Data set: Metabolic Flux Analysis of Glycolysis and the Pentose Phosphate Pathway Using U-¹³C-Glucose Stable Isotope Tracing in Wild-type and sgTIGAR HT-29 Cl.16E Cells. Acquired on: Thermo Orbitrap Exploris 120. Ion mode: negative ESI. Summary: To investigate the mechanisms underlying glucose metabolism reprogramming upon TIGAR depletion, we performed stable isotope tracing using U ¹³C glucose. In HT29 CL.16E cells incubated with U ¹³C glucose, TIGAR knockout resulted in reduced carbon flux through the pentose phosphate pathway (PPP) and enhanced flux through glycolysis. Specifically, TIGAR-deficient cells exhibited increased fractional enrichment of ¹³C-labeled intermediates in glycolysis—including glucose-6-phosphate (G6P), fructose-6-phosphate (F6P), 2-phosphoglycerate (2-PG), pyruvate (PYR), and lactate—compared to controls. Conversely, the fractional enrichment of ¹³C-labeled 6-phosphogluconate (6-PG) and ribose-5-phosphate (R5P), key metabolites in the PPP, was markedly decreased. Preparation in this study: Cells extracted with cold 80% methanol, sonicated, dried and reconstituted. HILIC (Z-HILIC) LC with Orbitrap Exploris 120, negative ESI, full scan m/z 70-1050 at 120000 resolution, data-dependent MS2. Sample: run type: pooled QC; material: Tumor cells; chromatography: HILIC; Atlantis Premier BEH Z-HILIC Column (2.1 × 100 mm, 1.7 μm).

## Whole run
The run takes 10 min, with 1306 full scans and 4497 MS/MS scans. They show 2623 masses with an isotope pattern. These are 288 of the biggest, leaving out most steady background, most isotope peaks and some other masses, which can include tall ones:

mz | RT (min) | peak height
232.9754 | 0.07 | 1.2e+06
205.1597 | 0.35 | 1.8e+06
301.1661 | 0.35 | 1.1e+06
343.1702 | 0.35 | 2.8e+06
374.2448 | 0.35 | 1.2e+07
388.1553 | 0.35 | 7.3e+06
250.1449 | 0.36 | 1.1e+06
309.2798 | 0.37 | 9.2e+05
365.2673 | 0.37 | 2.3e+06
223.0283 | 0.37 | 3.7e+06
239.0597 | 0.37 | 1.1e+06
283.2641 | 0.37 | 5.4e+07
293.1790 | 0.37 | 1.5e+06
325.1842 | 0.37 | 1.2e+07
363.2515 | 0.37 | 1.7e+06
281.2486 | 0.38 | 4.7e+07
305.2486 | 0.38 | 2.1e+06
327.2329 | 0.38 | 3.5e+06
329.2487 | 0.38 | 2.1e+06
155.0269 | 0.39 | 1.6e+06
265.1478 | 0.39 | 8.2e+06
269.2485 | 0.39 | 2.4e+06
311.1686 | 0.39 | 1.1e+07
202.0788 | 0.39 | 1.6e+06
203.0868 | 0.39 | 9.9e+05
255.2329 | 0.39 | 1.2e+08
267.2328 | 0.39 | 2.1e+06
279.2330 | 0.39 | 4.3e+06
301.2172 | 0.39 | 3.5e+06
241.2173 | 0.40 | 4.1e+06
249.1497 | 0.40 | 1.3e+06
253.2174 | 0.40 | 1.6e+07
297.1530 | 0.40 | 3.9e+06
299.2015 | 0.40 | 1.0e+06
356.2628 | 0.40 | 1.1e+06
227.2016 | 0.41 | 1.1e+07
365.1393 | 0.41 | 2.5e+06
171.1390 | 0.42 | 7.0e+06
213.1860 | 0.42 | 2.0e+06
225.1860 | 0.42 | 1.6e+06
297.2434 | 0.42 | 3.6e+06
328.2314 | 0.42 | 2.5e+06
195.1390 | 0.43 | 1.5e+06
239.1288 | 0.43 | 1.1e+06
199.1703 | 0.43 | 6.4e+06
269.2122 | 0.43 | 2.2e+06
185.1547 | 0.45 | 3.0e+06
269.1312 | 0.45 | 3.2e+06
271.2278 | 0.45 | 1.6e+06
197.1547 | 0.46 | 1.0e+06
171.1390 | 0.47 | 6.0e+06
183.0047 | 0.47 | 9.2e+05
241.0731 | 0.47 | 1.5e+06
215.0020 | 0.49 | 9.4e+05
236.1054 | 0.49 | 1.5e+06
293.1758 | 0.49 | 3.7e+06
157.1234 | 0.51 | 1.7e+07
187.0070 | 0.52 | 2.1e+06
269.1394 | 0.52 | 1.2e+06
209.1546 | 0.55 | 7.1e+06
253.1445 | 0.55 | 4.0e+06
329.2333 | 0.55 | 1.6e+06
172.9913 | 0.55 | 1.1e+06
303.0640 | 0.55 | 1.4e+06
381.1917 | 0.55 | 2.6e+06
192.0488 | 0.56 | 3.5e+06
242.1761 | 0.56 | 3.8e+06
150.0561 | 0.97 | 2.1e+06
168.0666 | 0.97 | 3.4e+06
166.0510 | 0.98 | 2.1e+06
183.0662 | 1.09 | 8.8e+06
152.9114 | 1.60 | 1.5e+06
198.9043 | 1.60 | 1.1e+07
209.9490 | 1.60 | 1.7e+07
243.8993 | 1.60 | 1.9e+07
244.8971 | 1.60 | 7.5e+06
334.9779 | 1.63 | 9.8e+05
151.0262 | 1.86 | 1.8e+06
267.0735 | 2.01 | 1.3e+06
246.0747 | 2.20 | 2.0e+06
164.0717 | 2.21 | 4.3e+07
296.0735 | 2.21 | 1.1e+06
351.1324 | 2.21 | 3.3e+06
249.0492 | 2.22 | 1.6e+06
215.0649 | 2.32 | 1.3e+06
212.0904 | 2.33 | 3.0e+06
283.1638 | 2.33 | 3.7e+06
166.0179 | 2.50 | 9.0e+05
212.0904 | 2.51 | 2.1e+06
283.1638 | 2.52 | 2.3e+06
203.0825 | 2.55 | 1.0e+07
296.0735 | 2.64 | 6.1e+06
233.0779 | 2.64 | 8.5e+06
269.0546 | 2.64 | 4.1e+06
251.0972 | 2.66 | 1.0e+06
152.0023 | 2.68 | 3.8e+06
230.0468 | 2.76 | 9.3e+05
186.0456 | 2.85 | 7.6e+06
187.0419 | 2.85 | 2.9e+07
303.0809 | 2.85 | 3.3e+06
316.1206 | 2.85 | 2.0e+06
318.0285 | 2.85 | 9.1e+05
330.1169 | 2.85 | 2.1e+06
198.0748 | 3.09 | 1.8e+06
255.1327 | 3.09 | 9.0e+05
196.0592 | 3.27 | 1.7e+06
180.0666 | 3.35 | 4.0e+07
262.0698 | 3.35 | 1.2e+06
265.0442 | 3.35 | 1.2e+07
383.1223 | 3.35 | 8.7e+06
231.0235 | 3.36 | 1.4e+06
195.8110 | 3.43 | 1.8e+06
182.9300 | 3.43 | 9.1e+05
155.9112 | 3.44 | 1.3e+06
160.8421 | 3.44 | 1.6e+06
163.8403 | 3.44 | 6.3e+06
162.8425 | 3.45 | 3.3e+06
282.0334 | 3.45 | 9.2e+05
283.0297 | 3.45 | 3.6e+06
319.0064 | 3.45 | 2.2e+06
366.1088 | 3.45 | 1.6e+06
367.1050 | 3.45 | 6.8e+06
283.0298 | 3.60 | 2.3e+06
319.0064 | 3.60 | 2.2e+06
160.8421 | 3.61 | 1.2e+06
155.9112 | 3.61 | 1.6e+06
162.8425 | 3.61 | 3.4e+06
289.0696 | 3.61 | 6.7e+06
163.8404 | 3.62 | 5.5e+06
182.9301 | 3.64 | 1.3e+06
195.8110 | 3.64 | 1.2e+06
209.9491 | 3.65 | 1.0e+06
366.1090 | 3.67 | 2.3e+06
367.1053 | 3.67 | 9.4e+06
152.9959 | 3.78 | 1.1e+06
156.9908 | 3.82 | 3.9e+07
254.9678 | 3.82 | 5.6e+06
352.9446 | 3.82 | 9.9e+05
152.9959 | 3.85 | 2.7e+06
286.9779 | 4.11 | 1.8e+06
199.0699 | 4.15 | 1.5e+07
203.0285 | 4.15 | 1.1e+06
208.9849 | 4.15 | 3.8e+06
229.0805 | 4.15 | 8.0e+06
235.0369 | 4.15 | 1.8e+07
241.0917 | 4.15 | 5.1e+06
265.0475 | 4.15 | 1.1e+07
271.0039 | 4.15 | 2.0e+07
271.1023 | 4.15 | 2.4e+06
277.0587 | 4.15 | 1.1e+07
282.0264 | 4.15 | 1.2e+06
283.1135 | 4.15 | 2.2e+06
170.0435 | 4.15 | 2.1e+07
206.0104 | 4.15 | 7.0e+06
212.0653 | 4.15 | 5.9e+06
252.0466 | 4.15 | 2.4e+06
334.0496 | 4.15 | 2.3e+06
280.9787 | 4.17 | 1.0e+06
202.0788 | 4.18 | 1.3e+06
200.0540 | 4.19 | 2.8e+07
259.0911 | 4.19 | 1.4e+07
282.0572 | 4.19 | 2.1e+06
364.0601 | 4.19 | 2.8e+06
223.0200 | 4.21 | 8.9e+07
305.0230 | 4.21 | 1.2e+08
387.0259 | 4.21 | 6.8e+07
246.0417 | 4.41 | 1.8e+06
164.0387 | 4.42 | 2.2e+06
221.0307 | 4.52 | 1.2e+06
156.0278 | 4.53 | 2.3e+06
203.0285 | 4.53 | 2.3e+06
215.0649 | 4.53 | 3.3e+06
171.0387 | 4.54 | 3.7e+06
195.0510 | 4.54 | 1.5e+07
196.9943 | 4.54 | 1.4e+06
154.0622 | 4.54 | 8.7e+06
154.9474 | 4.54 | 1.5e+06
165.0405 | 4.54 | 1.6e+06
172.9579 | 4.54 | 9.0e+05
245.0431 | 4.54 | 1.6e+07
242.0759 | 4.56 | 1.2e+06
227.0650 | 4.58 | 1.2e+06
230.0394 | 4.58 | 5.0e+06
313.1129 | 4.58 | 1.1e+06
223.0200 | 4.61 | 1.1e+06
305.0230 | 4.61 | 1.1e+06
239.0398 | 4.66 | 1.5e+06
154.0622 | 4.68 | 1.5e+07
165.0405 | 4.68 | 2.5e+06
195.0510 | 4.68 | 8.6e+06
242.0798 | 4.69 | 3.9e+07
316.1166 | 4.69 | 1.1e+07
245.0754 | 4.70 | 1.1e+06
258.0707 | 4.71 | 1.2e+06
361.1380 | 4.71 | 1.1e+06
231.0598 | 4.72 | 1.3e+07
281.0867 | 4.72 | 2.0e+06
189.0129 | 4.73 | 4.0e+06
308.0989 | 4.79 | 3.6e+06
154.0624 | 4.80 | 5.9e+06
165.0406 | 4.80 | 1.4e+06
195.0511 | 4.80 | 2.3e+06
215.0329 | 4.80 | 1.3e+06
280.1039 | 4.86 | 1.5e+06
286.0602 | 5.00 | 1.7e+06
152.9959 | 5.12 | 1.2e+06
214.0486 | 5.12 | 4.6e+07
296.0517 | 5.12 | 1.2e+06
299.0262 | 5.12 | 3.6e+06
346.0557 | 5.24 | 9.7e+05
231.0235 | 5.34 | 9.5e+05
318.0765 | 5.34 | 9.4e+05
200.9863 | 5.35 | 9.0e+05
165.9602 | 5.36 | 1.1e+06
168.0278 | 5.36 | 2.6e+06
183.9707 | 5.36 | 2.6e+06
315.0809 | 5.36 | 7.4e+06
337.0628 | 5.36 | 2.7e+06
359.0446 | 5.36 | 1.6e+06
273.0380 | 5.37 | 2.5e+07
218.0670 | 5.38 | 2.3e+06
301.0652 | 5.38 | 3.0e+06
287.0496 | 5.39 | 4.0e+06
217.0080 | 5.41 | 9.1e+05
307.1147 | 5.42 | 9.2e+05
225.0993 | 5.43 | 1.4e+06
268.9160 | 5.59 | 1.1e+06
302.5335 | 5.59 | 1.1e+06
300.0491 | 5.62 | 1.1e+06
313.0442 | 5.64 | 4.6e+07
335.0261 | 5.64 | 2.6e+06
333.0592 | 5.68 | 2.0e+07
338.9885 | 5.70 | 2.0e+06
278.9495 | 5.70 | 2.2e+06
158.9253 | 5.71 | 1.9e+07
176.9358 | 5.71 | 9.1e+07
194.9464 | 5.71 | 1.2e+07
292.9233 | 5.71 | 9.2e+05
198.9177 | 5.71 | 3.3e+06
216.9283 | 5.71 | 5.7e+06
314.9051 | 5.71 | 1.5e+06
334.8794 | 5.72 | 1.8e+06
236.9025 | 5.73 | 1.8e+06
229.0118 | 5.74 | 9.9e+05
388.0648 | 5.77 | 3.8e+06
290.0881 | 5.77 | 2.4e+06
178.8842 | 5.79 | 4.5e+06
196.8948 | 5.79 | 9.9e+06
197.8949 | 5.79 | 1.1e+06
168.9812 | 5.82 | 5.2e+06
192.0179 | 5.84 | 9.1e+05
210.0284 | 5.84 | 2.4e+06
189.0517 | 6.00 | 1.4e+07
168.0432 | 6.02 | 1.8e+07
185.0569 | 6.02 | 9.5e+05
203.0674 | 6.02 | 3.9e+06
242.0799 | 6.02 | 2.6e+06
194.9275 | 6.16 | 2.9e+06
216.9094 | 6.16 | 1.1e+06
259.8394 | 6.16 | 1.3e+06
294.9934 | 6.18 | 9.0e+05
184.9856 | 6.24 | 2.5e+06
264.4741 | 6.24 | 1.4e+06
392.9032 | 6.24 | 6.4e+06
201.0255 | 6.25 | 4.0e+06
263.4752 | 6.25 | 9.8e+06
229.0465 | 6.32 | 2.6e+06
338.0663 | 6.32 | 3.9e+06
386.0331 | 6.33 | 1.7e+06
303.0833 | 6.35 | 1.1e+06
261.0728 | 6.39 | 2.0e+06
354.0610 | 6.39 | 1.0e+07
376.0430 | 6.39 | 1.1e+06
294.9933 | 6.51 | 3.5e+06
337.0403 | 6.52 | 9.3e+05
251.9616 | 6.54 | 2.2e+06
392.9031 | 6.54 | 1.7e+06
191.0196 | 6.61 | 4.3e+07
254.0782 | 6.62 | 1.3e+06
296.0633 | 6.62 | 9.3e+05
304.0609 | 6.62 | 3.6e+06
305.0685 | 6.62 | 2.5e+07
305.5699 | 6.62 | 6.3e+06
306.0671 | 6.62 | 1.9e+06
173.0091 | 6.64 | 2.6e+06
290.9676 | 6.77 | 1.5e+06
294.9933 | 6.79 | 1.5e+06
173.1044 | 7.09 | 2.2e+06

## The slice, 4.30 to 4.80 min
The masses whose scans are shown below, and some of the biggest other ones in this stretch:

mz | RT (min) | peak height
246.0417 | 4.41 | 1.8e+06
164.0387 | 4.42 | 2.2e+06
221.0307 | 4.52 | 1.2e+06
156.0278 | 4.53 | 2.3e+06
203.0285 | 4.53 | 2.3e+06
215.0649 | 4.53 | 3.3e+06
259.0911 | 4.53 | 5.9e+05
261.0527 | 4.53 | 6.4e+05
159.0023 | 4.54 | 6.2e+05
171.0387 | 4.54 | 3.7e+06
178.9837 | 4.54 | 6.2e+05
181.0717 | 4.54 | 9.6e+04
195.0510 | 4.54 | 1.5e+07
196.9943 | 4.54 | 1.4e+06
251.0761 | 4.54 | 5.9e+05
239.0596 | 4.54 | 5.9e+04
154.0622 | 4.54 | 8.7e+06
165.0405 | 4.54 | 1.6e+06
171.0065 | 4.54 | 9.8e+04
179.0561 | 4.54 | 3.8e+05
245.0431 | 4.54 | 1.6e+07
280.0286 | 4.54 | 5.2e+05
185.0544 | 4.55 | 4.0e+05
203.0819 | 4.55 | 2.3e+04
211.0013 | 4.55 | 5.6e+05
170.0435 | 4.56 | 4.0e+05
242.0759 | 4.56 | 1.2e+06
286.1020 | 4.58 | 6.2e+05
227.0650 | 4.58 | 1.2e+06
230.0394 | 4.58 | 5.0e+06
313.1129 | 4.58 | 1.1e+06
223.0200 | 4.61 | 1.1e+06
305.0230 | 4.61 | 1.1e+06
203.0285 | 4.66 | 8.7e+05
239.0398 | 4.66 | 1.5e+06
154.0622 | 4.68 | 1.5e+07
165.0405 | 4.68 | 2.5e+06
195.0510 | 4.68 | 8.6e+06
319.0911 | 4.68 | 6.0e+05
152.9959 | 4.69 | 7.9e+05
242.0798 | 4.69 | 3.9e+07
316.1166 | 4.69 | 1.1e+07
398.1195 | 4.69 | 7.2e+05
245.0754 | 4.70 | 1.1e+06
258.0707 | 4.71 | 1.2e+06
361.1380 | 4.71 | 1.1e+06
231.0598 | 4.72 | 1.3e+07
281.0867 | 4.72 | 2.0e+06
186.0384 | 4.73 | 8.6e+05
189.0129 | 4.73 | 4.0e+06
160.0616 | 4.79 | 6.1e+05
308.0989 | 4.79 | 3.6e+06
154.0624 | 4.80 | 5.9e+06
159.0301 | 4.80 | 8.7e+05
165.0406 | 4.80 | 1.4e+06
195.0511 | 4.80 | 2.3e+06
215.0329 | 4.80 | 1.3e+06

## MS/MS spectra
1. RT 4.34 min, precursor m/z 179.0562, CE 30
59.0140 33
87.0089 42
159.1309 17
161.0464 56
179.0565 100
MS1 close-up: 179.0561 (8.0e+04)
Ion formula C6H11O6-; adduct and structure open.
Assigned peaks:
m/z 179.0565 C6H11O6- (precursor)
m/z 161.0464 C6H9O5- (loss of H2O)
m/z 87.0089 C3H3O3- (loss of C3H8O3)
m/z 59.0140 C2H3O2- (loss of C4H8O4)

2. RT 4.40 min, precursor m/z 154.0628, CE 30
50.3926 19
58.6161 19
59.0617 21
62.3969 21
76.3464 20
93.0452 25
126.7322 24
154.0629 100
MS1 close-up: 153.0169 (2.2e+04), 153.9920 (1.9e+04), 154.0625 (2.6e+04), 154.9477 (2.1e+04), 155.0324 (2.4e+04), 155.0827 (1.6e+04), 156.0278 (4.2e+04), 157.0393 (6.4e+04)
Ion formula C6H8N3O2-; adduct and structure open. A better scan would help confirm this.

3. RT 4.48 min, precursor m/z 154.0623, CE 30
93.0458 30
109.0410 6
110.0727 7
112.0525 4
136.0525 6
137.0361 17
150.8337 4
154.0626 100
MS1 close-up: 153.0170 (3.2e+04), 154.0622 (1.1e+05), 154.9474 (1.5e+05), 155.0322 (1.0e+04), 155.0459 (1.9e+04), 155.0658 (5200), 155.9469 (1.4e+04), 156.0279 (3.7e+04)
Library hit: histidine; C6H9N3O2; [M-H]-; NC(Cc1c[nH]cn1)C(=O)O.
Assigned peaks:
m/z 154.0626 C6H8N3O2- (precursor)
m/z 137.0361 C6H5N2O2- (loss of NH3)
m/z 136.0525 C6H6N3O- (loss of H2O)
m/z 110.0727 C5H8N3- (loss of CO2)
m/z 109.0410 C5H5N2O- (loss of CH3NO)
m/z 93.0458 C5H5N2- (loss of CH3NO2)

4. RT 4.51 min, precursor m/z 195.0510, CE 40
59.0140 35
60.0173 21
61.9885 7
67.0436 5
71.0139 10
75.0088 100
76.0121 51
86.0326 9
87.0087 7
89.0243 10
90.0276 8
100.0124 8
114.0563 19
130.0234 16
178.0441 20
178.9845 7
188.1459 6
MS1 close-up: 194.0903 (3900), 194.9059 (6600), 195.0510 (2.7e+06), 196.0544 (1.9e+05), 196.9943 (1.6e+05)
[M-H]- of C6H12O7; a weak lead is Gluconic acid, O=C(O)C(O)C(O)C(O)C(O)CO or something close to it. Likely class: Organooxygen compounds.
Possible structures for C6H12O7 [M-H]- (probability):
Gluconic acid, O=C(O)C(O)C(O)C(O)C(O)CO (0.48)
2-hydroperoxy-3,4,5,6-tetrahydroxyhexanal, O=CC(OO)C(O)C(O)C(O)CO (0.05)
6-(hydroxymethyl)oxane-2,2,3,4,5-pentol, OCC1OC(O)(O)C(O)C(O)C1O (0.05)
6-(hydroxymethyl)oxane-2,3,3,4,5-pentol, OCC1OC(O)C(O)(O)C(O)C1O (0.04)
not listed (0.38)
Assigned peaks:
m/z 89.0243 C3H5O3- (loss of C3H6O4)
m/z 87.0087 C3H3O3- (loss of C3H8O4)
m/z 75.0088 C2H3O3- (loss of C4H8O4)
m/z 71.0139 C3H3O2- (loss of C3H8O5)
m/z 59.0140 C2H3O2- (loss of C4H8O5)

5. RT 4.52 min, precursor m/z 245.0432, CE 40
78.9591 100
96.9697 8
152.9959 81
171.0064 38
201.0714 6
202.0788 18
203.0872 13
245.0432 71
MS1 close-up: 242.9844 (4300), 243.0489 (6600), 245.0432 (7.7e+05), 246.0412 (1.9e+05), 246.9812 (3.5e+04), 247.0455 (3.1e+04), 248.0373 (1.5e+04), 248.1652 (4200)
Ion formula C6H14O8P-; adduct and structure open.
Assigned peaks:
m/z 245.0432 C6H14O8P- (precursor)
m/z 171.0064 C3H8O6P- (loss of C3H6O2)
m/z 152.9959 C3H6O5P- (loss of C3H8O3)
m/z 96.9697 H2O4P- (loss of C6H12O4)
m/z 78.9591 O3P- (loss of C6H14O5)

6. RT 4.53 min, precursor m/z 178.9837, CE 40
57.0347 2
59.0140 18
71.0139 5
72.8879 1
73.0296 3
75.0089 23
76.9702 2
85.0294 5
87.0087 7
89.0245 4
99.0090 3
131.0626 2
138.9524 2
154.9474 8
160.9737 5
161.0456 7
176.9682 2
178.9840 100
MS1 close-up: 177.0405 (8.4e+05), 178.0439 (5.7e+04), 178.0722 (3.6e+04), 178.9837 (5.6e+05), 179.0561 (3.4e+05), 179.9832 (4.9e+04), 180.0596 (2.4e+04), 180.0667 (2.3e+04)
Precursor loses H2O to 160.9737. By mass alone: 75.0089 C2H3O3-.

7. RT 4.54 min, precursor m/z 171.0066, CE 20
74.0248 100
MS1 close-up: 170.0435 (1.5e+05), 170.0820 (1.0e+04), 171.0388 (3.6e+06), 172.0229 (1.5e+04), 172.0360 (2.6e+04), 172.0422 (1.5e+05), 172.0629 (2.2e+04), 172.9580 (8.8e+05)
Appears at about the same time as scan 5, whose fragments include this mass, so it may be a piece formed before the scan. Without that clue: Ion formula probably C3H8O6P-. A better scan would help confirm this. Much of the strong signal is not assigned to this ion. The spectrum may be mixed.

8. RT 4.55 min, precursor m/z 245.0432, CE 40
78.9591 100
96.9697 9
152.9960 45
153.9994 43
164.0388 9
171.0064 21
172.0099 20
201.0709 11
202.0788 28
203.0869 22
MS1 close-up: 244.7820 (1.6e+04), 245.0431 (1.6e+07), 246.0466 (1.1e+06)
Ion formula C6H14O8P-; adduct and structure open.
Assigned peaks:
m/z 171.0064 C3H8O6P- (loss of C3H6O2)
m/z 152.9960 C3H6O5P- (loss of C3H8O3)
m/z 96.9697 H2O4P- (loss of C6H12O4)
m/z 78.9591 O3P- (loss of C6H14O5)

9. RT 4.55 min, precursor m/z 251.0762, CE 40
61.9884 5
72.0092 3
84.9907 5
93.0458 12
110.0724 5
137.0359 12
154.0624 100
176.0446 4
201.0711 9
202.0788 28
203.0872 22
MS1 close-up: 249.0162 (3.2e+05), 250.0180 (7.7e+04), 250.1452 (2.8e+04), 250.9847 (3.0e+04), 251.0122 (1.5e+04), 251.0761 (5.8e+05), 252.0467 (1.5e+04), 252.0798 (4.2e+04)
By mass alone: 154.0624 C6H8N3O2-, 93.0458 C5H5N2-.

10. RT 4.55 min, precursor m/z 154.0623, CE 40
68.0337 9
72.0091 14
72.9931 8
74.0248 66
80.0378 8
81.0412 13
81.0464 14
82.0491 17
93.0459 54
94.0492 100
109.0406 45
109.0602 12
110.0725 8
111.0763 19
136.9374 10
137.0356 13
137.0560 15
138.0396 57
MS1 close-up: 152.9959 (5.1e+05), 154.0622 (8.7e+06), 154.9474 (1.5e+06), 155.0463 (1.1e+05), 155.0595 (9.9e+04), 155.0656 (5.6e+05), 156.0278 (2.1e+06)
Ion formula C6H8N3O2-; adduct and structure open. A better scan would help confirm this. Much of the strong signal is not assigned to this ion.

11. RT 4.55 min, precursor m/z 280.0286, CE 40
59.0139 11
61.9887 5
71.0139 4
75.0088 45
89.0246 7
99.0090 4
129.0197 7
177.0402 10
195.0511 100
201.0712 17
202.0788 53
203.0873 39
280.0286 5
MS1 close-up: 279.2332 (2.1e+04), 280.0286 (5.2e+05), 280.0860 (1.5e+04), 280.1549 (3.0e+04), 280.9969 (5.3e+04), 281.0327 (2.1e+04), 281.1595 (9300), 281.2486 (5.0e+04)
By mass alone: 129.0197 C5H5O4-, 89.0246 C3H5O3-, 75.0088 C2H3O3-, 59.0139 C2H3O2-.

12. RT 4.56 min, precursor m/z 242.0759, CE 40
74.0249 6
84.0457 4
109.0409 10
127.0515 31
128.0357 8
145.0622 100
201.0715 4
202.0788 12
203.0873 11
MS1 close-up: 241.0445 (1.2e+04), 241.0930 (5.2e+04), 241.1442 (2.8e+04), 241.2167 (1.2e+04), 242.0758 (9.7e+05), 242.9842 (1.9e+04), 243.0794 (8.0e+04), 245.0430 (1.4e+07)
By mass alone: 145.0622 C5H9N2O3-, 128.0357 C5H6NO3-, 127.0515 C5H7N2O2-, 74.0249 C2H4NO2-.

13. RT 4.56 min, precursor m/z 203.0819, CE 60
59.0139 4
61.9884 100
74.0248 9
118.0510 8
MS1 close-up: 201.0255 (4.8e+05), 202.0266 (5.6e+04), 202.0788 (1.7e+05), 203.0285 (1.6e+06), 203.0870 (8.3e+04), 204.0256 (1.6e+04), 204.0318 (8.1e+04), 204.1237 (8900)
By mass alone: 74.0248 C2H4NO2-. The spectrum may be mixed.

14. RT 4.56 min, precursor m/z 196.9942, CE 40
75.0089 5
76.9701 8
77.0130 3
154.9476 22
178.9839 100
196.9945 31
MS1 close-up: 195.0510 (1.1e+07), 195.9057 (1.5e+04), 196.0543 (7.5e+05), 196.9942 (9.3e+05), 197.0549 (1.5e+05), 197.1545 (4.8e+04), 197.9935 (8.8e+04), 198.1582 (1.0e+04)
Candidate ion formulas, none certain: C5H9O4S2-, score 0.62. Top candidate: [M-H]- of C5H10O4S2. Under C5H9O4S2-: assigned product ions: 178.9839 C5H7O3S2-, 154.9476 C2H3O4S2-, 76.9701 CHO2S-, 75.0089 C2H3O3-. Precursor loses H2O to 178.9839, C3H6 to 154.9476.

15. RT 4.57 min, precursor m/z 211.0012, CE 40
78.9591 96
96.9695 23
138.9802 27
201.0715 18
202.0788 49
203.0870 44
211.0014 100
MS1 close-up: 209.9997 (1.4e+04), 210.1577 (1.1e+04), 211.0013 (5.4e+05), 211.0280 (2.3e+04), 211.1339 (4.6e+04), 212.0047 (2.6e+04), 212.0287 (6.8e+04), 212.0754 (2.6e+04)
C5H8O7P-; most likely C5H9O7P as [M-H]-. No structure assigned.
Possible structures for C5H9O7P [M-H]- (probability):
O=P1(O)OC2OCC(O)C(O)C2O1 (0.35)
O=P1(O)OC2OC(CO)C(O)C2O1 (0.17)
O=P1(O)OCC2OC(O1)C(O)C2O (0.07)
not listed (0.41)
Assigned peaks:
m/z 211.0014 C5H8O7P- (precursor)
m/z 138.9802 C2H4O5P- (loss of C3H4O2)
m/z 96.9695 H2O4P- (loss of C5H6O3)
m/z 78.9591 O3P- (loss of C5H8O4)

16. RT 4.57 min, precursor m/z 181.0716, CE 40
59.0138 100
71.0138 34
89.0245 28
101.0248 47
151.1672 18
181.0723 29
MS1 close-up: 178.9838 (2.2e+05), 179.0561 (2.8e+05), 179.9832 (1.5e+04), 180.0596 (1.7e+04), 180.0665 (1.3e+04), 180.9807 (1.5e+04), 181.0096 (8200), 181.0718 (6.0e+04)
C6H13O6-; most likely C6H14O6 as [M-H]-. No structure assigned. Likely class: Organooxygen compounds.
Assigned peaks:
m/z 181.0723 C6H13O6- (precursor)
m/z 101.0248 C4H5O3-
m/z 89.0245 C3H5O3- (loss of C3H8O3)
m/z 71.0138 C3H3O2-
m/z 59.0138 C2H3O2- (loss of C4H10O4)

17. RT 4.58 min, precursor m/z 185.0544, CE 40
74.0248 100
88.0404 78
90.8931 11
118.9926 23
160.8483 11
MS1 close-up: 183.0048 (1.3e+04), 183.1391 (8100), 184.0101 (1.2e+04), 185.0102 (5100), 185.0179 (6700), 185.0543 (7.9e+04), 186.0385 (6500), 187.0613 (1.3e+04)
By mass alone: 88.0404 C3H6NO2-, 74.0248 C2H4NO2-. Commonly read as 74.0248 (glycinate), though other structures fit.

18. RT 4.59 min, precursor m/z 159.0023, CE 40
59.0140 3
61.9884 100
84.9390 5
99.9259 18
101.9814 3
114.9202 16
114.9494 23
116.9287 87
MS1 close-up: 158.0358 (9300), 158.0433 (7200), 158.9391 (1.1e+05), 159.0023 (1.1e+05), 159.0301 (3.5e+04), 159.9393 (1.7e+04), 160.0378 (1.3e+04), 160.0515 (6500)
Reads as inorganic or metal-containing ion. The spectrum may be mixed.

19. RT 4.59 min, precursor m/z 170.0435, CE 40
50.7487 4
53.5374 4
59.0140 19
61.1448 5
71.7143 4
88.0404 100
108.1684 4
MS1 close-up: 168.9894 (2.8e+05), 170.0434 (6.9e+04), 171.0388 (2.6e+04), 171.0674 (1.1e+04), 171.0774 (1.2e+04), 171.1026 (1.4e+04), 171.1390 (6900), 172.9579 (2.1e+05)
Ion formula C5H9NNaO4-; adduct and structure open. This ion alone may not settle the call.
Assigned peaks:
m/z 88.0404 C3H6NO2- (loss of C2H3NaO2)
m/z 59.0140 C2H3O2- (loss of C3H6NNaO2)

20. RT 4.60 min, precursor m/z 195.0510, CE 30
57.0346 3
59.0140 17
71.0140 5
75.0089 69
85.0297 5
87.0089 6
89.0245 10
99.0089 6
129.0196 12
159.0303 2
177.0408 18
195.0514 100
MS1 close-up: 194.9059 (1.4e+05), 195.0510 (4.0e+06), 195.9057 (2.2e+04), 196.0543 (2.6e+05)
C6H12O7, [M-H]-: Gluconic acid or an isomer (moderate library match). O=C(O)C(O)C(O)C(O)C(O)CO.
Assigned peaks:
m/z 195.0514 C6H11O7- (precursor)
m/z 177.0408 C6H9O6- (loss of H2O)
m/z 159.0303 C6H7O5- (loss of 2 H2O)
m/z 129.0196 C5H5O4-
m/z 99.0089 C4H3O3-
m/z 89.0245 C3H5O3- (loss of C3H6O4)
m/z 87.0089 C3H3O3- (loss of C3H8O4)
m/z 85.0297 C4H5O2- (loss of C2H6O5)
m/z 75.0089 C2H3O3- (loss of C4H8O4)
m/z 71.0140 C3H3O2- (loss of C3H8O5)
m/z 59.0140 C2H3O2- (loss of C4H8O5)
m/z 57.0346 C3H5O- (loss of C3H6O6)

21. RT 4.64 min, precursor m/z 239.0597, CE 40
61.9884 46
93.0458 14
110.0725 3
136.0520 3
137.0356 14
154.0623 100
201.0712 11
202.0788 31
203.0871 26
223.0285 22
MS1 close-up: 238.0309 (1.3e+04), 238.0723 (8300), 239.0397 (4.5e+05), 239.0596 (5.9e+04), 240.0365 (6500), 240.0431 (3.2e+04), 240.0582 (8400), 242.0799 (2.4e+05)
By mass alone: 154.0623 C6H8N3O2-, 93.0458 C5H5N2-. The spectrum may be mixed.

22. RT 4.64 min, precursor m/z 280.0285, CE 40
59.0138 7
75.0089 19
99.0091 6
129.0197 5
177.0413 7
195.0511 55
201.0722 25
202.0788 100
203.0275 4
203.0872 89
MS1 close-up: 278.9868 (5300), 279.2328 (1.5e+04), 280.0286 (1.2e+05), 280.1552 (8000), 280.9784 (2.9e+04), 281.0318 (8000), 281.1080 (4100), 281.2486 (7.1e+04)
By mass alone: 99.0091 C4H3O3-, 75.0089 C2H3O3-, 59.0138 C2H3O2-.

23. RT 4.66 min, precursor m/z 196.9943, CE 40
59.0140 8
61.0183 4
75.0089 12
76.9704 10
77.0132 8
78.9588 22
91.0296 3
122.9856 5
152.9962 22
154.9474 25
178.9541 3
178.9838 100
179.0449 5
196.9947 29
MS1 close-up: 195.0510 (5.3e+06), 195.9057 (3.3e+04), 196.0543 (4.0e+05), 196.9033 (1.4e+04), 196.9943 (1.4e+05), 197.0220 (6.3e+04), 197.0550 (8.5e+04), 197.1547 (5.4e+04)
Candidate ion formulas, none certain: C5H9O4S2-, score 0.38. Precursor loses H2O to 178.9838. The spectrum may be mixed.

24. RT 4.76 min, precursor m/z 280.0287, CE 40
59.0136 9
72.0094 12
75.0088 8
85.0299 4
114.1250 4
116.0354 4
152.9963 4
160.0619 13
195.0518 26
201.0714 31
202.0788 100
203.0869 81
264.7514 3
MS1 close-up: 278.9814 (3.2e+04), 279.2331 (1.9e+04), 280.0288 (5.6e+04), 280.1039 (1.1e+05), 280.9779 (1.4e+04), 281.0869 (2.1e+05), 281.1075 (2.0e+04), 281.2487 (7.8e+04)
By mass alone: 75.0088 C2H3O3-, 72.0094 C2H2NO2-, 59.0136 C2H3O2-. The spectrum may be mixed.

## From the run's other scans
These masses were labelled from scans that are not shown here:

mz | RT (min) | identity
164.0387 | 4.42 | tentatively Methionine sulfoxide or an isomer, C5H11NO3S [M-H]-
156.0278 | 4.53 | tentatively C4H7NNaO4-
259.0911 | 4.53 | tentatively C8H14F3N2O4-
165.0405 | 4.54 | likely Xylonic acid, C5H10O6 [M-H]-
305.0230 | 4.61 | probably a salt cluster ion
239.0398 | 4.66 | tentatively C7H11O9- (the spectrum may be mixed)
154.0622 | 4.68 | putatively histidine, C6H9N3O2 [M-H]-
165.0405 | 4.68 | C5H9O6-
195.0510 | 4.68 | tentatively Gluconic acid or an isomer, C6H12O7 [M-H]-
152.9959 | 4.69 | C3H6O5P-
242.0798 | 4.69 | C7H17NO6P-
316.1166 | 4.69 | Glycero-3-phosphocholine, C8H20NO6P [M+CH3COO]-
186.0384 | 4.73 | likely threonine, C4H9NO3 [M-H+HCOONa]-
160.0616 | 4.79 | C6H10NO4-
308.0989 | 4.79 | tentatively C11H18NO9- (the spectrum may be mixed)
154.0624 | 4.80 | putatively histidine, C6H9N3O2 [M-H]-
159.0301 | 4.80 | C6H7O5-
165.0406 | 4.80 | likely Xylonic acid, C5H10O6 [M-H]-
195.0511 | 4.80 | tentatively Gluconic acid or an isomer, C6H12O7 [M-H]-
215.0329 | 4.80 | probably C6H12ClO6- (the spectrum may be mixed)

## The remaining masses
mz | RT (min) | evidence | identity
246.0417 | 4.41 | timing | probably [M-H+CH3COONa]- of the molecule that gives 164.0387 (tentatively Methionine sulfoxide or an isomer)
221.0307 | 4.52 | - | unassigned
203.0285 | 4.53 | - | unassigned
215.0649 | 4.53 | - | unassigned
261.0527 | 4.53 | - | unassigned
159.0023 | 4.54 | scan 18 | probably an inorganic or metal-containing ion
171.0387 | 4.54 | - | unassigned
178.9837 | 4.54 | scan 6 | unassigned
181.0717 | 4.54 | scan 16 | probably C6H14O6 [M-H]-
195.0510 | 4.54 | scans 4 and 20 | tentatively Gluconic acid or an isomer, C6H12O7 [M-H]-
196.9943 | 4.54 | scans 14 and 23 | unassigned
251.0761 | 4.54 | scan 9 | unassigned
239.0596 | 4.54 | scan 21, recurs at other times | unassigned (perhaps background, or a peak's tail)
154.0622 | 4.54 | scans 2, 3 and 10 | putatively histidine, C6H9N3O2 [M-H]-
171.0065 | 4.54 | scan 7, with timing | C3H8O6P-, probably an in-source fragment of the molecule that gives 245.0431 (C6H14O8P-)
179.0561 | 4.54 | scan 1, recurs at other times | C6H11O6- (perhaps background, or a peak's tail)
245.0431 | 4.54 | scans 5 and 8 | C6H14O8P-
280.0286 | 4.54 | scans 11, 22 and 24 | unassigned
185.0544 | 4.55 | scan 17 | unassigned
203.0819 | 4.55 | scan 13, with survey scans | probably an isotope peak of 202.0788
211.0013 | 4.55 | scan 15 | probably C5H9O7P [M-H]-
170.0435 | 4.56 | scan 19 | probably C5H9NNaO4-
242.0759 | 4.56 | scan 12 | unassigned
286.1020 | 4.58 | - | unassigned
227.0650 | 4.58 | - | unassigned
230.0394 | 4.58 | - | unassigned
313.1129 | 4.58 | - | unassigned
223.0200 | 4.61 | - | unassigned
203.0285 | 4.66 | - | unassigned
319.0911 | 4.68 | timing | probably [M+NO3]- of the molecule that gives 316.1166 (Glycero-3-phosphocholine)
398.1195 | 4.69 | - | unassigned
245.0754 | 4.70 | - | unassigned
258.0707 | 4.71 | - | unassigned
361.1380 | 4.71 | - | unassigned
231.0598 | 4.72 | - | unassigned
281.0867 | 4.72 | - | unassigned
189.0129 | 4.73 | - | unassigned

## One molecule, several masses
- At 4.42 min, 2 masses probably come from one molecule, tentatively Methionine sulfoxide or an isomer (C5H11NO3S): 164.0387 [M-H]- and 246.0417 [M-H+CH3COONa]-.
- At 4.69 min, 2 masses probably come from one molecule, Glycero-3-phosphocholine (C8H20NO6P): 316.1166 [M+CH3COO]- and 319.0911 [M+NO3]-.